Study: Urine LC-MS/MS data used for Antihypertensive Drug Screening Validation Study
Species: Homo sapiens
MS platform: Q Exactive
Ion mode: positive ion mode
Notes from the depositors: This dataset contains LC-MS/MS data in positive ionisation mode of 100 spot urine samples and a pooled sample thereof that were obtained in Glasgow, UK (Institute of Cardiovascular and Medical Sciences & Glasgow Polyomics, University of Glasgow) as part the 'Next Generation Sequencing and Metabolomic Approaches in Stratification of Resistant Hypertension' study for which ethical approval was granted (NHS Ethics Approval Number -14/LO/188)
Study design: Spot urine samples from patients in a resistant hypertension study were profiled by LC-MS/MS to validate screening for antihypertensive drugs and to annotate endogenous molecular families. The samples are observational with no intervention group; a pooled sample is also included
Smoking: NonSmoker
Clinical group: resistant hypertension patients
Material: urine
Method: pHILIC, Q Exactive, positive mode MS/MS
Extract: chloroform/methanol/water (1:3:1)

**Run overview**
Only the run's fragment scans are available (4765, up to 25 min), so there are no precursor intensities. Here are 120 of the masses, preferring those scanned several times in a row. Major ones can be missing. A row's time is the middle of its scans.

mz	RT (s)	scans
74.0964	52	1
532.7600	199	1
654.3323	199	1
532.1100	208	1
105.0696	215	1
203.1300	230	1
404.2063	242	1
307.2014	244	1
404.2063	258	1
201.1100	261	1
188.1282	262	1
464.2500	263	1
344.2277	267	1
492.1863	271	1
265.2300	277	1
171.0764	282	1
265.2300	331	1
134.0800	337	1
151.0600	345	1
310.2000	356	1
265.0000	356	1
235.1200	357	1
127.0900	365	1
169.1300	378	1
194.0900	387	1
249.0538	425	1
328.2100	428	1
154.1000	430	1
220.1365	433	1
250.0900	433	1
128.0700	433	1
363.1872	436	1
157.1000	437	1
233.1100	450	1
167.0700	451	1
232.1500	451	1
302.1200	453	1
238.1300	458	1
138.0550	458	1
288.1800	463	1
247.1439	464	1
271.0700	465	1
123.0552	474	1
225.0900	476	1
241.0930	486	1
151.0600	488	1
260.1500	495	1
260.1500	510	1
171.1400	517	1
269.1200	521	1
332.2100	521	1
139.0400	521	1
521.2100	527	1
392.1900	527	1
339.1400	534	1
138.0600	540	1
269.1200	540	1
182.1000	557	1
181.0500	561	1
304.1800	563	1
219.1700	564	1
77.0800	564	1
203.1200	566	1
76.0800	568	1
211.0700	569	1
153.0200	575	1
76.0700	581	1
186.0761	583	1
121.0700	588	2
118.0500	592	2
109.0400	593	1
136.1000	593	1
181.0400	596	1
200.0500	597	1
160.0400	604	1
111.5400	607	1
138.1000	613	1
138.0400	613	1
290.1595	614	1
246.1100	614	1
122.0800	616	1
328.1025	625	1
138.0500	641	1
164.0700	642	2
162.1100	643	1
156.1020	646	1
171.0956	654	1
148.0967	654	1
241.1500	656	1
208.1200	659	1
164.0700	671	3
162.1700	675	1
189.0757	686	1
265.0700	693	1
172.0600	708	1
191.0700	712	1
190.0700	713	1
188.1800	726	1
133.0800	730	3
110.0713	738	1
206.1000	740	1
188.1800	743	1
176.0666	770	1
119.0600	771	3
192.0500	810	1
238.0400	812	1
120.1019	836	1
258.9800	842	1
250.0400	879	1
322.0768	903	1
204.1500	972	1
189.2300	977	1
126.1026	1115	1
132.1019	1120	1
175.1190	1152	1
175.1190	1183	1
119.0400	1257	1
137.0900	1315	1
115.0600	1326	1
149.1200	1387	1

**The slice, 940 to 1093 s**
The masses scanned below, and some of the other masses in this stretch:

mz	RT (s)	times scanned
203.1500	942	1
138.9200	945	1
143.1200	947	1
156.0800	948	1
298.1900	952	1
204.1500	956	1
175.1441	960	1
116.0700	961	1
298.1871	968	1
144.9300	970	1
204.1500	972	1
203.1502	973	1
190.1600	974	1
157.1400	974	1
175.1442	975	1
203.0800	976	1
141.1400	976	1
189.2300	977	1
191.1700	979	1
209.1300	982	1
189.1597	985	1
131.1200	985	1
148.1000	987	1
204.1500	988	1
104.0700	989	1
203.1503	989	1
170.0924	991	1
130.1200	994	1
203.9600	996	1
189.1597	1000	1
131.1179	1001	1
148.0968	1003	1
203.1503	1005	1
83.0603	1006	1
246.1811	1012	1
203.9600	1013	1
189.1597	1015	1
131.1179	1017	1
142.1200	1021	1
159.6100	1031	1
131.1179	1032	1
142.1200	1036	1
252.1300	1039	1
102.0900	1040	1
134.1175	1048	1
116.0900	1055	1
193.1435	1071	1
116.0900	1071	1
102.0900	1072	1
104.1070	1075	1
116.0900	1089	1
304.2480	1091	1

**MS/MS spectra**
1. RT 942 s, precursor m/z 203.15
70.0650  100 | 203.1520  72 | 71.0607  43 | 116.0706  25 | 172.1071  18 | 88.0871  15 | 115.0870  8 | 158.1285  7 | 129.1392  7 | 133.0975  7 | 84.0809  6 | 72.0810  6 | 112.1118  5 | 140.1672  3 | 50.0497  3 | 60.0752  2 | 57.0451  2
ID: Putatively Symmetric dimethylarginine (C8H18N4O2, [M+H]+): CN=C(NC)NCCCC(N)C(=O)O A positional isomer or stereoisomer could give the same spectrum. Belongs to Organic acids and derivatives > Carboxylic acids and derivatives.
Peak assignments:
  m/z 57.0451 C2H5N2+
  m/z 70.0650 C4H8N+
  m/z 71.0607 C3H7N2+
  m/z 72.0810 C4H10N+
  m/z 88.0871 C3H10N3+
  m/z 115.0870 C5H11N2O+ (loss of C3H8N2O)
  m/z 116.0706 C5H10NO2+ from *CCCC(N)C(=O)O
  m/z 133.0975 C5H13N2O2+ from *NCCCC(N)C(=O)O
  m/z 158.1285 C7H16N3O+ (loss of CH3NO)
  m/z 172.1071 C7H14N3O2+ (loss of CH5N)
  m/z 203.1520 precursor

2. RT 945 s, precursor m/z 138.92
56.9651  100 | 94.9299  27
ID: Reads as inorganic or metal-containing ion.

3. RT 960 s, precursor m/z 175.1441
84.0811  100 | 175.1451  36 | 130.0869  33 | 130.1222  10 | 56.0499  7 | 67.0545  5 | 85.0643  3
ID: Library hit: N6,N6-Dimethyllysine; C8H18N2O2; [M+H]+; CN(C)CCCCC(N)C(=O)O.
Peak assignments:
  m/z 56.0499 C3H6N+
  m/z 67.0545 C5H7+
  m/z 84.0811 C5H10N+ (loss of C3H9NO2)
  m/z 85.0643 C5H9O+ (loss of C3H10N2O)
  m/z 130.0869 C6H12NO2+ (loss of C2H7N)
  m/z 130.1222 C7H16NO+ (loss of CH3NO)
  m/z 175.1451 precursor

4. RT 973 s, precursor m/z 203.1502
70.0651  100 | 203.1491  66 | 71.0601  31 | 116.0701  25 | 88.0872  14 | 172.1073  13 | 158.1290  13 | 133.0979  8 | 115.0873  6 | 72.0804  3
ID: Neutral formula C8H18N4O2 ([M+H]+); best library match Symmetric dimethylarginine, SMILES CN=C(NC)NCCCC(N)C(=O)O.
Peak assignments:
  m/z 70.0651 C4H8N+
  m/z 71.0601 C3H7N2+
  m/z 72.0804 C4H10N+
  m/z 88.0872 C3H10N3+
  m/z 115.0873 C5H11N2O+ (loss of C3H8N2O)
  m/z 116.0701 C5H10NO2+ from *CCCC(N)C(=O)O
  m/z 133.0979 C5H13N2O2+ from *NCCCC(N)C(=O)O
  m/z 158.1290 C7H16N3O+ (loss of CH3NO)
  m/z 172.1073 C7H14N3O2+ (loss of CH5N)
  m/z 203.1491 precursor

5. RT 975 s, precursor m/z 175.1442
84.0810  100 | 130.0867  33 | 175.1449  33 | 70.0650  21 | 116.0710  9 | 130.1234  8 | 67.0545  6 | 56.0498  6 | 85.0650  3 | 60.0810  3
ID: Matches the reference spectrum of N6,N6-Dimethyllysine. Formula C8H18N2O2, ion [M+H]+, structure CN(C)CCCCC(N)C(=O)O. Isomers are not excluded.
Peak assignments:
  m/z 56.0498 C3H6N+
  m/z 67.0545 C5H7+
  m/z 84.0810 C5H10N+ (loss of C3H9NO2)
  m/z 85.0650 C5H9O+ (loss of C3H10N2O)
  m/z 130.0867 C6H12NO2+ (loss of C2H7N)
  m/z 130.1234 C7H16NO+ (loss of CH3NO)
  m/z 175.1449 precursor

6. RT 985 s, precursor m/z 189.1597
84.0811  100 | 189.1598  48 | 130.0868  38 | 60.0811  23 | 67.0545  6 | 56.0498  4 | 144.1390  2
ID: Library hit: Nepsilon,nepsilon,nepsilon-trimethyllysine; C9H20N2O2; [M+H]+; C[N+](C)(C)CCCCC(N)C(=O)[O-]. Stereochemistry is not determined. Compound class: Carboxylic acids and derivatives.
Peak assignments:
  m/z 56.0498 C3H6N+
  m/z 60.0811 C3H10N+ protonated trimethylamine
  m/z 67.0545 C5H7+
  m/z 84.0811 C5H10N+
  m/z 130.0868 C6H12NO2+ (loss of C3H9N)
  m/z 144.1390 C8H18NO+ (loss of CH3NO)
  m/z 189.1598 precursor

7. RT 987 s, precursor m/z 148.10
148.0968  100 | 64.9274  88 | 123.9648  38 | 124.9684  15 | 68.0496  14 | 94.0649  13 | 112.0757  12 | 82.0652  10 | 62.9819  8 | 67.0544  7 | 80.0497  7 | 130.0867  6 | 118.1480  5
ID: Small ions: 94.0649 C6H8N+, 82.0652 C5H8N+, 80.0497 C5H6N+. No confident formula. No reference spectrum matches.

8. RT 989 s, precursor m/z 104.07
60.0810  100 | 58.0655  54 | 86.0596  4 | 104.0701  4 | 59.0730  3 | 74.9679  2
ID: Small ions: 60.0810 C3H10N+, 58.0655 C3H8N+. No confident formula. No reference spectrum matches.

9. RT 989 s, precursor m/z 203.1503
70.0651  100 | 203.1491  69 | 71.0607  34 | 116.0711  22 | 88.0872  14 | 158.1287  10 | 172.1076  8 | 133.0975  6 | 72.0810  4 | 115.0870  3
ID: C8H18N4O2, seen as [M+H]+. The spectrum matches Symmetric dimethylarginine, N(CCCC(N)C(=O)O)C(=NC)NC (MSI level 2). Could also be N,N-dimethylarginine (CN(C)C(=N)NCCCC(N)C(=O)O). Class: Carboxylic acids and derivatives.
Peak assignments:
  m/z 70.0651 C4H8N+
  m/z 71.0607 C3H7N2+
  m/z 72.0810 C4H10N+
  m/z 88.0872 C3H10N3+
  m/z 115.0870 C5H11N2O+ (loss of C3H8N2O)
  m/z 116.0711 C5H10NO2+ (loss of C3H9N3)
  m/z 133.0975 C5H13N2O2+ (loss of C3H6N2)
  m/z 158.1287 C7H16N3O+ (loss of CH3NO)
  m/z 172.1076 C7H14N3O2+ (loss of CH5N)
  m/z 203.1491 precursor

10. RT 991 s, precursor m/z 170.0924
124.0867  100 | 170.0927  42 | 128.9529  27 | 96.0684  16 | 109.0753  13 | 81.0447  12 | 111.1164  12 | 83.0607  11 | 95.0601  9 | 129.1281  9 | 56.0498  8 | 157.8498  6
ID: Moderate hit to 3-methylhistidine, Cn1cncc1CC(N)C(=O)O; C7H11N3O2 as [M+H]+. The formula is firmer than the structure. The isomer alpha-Methylhistidine (CC(N)(Cc1c[nH]cn1)C(=O)O) fits about as well. (Carboxylic acids and derivatives).
Peak assignments:
  m/z 56.0498 C3H6N+
  m/z 81.0447 C4H5N2+ (loss of C3H7NO2)
  m/z 83.0607 C4H7N2+ (loss of C3H5NO2)
  m/z 95.0601 C5H7N2+ (loss of C2H5NO2)
  m/z 109.0753 C6H9N2+ (loss of CH3NO2)
  m/z 124.0867 C6H10N3+ (loss of CH2O2)
  m/z 170.0927 precursor

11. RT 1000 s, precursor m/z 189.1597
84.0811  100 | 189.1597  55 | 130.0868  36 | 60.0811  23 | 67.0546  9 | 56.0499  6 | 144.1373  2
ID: [M+H]+ of Nepsilon,nepsilon,nepsilon-trimethyllysine (C9H20N2O2); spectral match. C[N+](C)(C)CCCCC(N)C(=O)[O-] No standard was run, so an isomer is possible. Class: Organic acids and derivatives / Carboxylic acids and derivatives.
Peak assignments:
  m/z 56.0499 C3H6N+
  m/z 60.0811 C3H10N+ protonated trimethylamine
  m/z 67.0546 C5H7+
  m/z 84.0811 C5H10N+
  m/z 130.0868 C6H12NO2+ (loss of C3H9N)
  m/z 189.1597 precursor

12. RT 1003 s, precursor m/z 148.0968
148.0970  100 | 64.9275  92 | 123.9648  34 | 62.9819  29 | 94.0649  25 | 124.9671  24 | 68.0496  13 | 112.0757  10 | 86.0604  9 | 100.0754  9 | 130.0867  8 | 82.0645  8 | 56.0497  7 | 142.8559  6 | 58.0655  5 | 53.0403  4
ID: Small ions: 130.0867 C6H12NO2+, 100.0754 C5H10NO+, 86.0604 C4H8NO+, 58.0655 C3H8N+, 56.0497 C3H6N+. No confident formula. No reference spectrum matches.

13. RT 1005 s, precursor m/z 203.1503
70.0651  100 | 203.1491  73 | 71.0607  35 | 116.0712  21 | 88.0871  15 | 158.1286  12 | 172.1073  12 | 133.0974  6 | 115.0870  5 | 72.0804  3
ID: Neutral formula C8H18N4O2 ([M+H]+); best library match Symmetric dimethylarginine, SMILES CN=C(NC)NCCCC(N)C(=O)O. The isomer N,N-dimethylarginine (CN(C)C(=N)NCCCC(N)C(=O)O) fits about as well. Belongs to Carboxylic acids and derivatives.
Peak assignments:
  m/z 70.0651 C4H8N+
  m/z 71.0607 C3H7N2+
  m/z 72.0804 C4H10N+
  m/z 88.0871 C3H10N3+
  m/z 115.0870 C5H11N2O+ (loss of C3H8N2O)
  m/z 116.0712 C5H10NO2+ (loss of C3H9N3)
  m/z 133.0974 C5H13N2O2+ (loss of C3H6N2)
  m/z 158.1286 C7H16N3O+ (loss of CH3NO)
  m/z 172.1073 C7H14N3O2+ (loss of CH5N)
  m/z 203.1491 precursor

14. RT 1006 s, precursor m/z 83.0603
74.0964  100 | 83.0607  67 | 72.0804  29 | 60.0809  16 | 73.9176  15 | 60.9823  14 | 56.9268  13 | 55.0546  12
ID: Small ions: 55.0546 C4H7+. No confident formula. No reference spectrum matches.

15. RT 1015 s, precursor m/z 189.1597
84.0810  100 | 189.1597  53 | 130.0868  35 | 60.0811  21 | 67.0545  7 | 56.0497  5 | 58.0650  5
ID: Nepsilon,nepsilon,nepsilon-trimethyllysine, C9H20N2O2, [M+H]+, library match (level 2). SMILES C[N+](C)(C)CCCCC(N)C(=O)[O-] No standard was run, so an isomer is possible.
Peak assignments:
  m/z 56.0497 C3H6N+
  m/z 60.0811 C3H10N+ protonated trimethylamine
  m/z 67.0545 C5H7+
  m/z 84.0810 C5H10N+
  m/z 130.0868 C6H12NO2+ (loss of C3H9N)
  m/z 189.1597 precursor

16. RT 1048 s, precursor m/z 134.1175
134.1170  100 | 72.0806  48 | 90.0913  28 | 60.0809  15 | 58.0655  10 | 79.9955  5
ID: Small ions: 90.0913 C4H12NO+, 72.0806 C4H10N+, 60.0809 C3H10N+, 58.0655 C3H8N+. No confident formula. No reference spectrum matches.

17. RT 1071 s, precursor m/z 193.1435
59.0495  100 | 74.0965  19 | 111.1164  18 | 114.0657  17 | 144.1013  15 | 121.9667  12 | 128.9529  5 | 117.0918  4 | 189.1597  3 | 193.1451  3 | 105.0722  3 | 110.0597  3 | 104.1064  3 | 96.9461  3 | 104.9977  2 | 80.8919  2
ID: Small ions: 74.0965 C4H12N+, 59.0495 C3H7O+. No confident formula. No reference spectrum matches.

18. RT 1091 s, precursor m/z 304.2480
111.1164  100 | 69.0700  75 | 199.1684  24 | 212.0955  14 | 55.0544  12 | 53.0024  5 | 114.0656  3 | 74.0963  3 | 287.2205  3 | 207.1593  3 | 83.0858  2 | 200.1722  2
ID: Small ions: 111.1164 C8H15+, 69.0700 C5H9+, 55.0544 C4H7+. No confident formula. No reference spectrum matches.

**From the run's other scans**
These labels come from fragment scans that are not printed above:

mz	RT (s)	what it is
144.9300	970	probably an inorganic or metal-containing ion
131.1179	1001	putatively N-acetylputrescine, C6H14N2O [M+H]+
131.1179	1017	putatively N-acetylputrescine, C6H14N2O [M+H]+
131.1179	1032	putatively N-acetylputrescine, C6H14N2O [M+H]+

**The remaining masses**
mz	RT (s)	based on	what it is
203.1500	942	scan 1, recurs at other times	putatively Symmetric dimethylarginine, C8H18N4O2 [M+H]+ (perhaps background, or a peak's tail)
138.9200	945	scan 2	probably an inorganic or metal-containing ion
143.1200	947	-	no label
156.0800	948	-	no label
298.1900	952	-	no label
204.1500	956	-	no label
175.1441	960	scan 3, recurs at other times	putatively N6,N6-Dimethyllysine, C8H18N2O2 [M+H]+ (perhaps background, or a peak's tail)
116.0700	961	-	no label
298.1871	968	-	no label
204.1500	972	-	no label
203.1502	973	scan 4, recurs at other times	putatively Symmetric dimethylarginine, C8H18N4O2 [M+H]+ (perhaps background, or a peak's tail)
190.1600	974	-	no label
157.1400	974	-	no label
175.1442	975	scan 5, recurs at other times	putatively N6,N6-Dimethyllysine, C8H18N2O2 [M+H]+ (perhaps background, or a peak's tail)
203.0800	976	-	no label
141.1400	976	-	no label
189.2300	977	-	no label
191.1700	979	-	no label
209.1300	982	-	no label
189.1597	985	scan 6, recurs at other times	putatively Nepsilon,nepsilon,nepsilon-trimethyllysine, C9H20N2O2 [M+H]+ (perhaps background, or a peak's tail)
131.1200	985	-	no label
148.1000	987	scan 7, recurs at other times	no label (perhaps background, or a peak's tail)
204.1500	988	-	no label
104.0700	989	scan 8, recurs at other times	no label (perhaps background, or a peak's tail)
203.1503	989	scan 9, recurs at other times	putatively Symmetric dimethylarginine or an isomer, C8H18N4O2 [M+H]+ (perhaps background, or a peak's tail)
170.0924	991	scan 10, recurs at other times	tentatively 3-methylhistidine or an isomer, C7H11N3O2 [M+H]+ (perhaps background, or a peak's tail)
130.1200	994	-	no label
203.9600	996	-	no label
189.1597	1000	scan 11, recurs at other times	putatively Nepsilon,nepsilon,nepsilon-trimethyllysine, C9H20N2O2 [M+H]+ (perhaps background, or a peak's tail)
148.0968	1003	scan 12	no label
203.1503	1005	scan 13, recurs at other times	putatively Symmetric dimethylarginine or an isomer, C8H18N4O2 [M+H]+ (perhaps background, or a peak's tail)
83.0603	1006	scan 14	no label
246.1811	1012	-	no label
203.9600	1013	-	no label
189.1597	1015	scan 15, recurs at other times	putatively Nepsilon,nepsilon,nepsilon-trimethyllysine, C9H20N2O2 [M+H]+ (perhaps background, or a peak's tail)
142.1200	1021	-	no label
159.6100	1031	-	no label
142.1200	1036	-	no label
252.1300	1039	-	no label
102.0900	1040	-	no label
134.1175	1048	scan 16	no label
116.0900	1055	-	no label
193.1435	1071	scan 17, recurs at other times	no label (perhaps background, or a peak's tail)
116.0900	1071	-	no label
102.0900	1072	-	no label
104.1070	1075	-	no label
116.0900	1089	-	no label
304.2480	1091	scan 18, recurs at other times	no label (perhaps background, or a peak's tail)